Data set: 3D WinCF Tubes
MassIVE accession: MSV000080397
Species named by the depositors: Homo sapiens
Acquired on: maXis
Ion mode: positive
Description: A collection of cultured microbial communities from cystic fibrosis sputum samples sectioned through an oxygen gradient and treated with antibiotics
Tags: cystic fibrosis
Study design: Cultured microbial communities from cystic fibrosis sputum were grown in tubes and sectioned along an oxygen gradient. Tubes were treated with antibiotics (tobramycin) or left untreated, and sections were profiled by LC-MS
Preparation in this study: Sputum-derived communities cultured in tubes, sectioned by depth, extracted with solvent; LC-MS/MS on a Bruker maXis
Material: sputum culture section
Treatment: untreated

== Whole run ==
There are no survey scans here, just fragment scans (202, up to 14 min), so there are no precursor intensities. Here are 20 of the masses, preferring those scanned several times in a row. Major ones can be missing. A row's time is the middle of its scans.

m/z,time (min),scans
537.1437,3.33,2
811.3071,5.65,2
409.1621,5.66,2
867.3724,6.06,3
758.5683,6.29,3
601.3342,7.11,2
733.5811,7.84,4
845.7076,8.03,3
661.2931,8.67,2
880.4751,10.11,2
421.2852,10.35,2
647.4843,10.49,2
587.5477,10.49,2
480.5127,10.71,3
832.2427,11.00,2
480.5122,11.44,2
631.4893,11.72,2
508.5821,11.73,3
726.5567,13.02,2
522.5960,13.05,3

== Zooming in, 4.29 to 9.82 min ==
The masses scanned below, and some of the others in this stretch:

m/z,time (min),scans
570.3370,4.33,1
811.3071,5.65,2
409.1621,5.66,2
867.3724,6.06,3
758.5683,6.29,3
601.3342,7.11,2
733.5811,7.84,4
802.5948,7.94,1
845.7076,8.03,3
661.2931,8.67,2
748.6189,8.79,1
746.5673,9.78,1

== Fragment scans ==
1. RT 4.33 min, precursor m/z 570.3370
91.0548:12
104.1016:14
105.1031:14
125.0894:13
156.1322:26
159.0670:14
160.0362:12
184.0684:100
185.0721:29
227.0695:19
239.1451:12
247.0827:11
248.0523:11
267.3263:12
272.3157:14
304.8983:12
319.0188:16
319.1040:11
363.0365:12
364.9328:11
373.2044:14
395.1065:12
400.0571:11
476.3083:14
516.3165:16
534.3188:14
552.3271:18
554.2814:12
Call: Neutral losses: H2O to 552.3271.

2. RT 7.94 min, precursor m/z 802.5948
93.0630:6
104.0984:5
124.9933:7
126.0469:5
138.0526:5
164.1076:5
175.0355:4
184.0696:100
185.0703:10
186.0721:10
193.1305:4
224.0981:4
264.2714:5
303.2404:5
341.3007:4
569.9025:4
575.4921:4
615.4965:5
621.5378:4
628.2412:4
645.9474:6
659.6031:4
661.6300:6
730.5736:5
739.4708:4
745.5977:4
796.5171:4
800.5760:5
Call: The ion is C44H85NO9P+.

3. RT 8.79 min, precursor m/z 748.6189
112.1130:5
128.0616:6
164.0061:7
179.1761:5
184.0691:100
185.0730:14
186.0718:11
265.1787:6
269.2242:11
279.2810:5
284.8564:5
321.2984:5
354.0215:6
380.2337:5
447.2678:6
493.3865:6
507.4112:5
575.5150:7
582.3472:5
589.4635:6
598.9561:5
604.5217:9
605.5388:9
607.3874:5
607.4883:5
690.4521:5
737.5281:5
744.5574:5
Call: The ion is C42H87NO7P+.

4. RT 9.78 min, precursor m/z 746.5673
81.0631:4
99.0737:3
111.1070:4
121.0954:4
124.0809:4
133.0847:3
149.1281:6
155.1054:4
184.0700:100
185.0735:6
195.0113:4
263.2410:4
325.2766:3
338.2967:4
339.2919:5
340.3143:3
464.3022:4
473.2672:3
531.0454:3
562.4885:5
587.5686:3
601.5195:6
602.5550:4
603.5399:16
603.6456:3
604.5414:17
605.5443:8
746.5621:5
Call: The ion is C41H81NO8P+.

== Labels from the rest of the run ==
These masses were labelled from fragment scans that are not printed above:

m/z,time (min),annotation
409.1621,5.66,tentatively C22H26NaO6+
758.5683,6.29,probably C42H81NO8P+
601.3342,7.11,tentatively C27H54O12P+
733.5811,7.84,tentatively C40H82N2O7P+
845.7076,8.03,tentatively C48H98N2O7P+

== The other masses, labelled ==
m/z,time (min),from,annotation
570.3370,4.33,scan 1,unlabelled
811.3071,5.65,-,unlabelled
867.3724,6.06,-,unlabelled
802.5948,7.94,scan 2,probably C44H85NO9P+
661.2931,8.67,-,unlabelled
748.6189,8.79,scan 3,probably C42H87NO7P+
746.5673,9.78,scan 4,probably C41H81NO8P+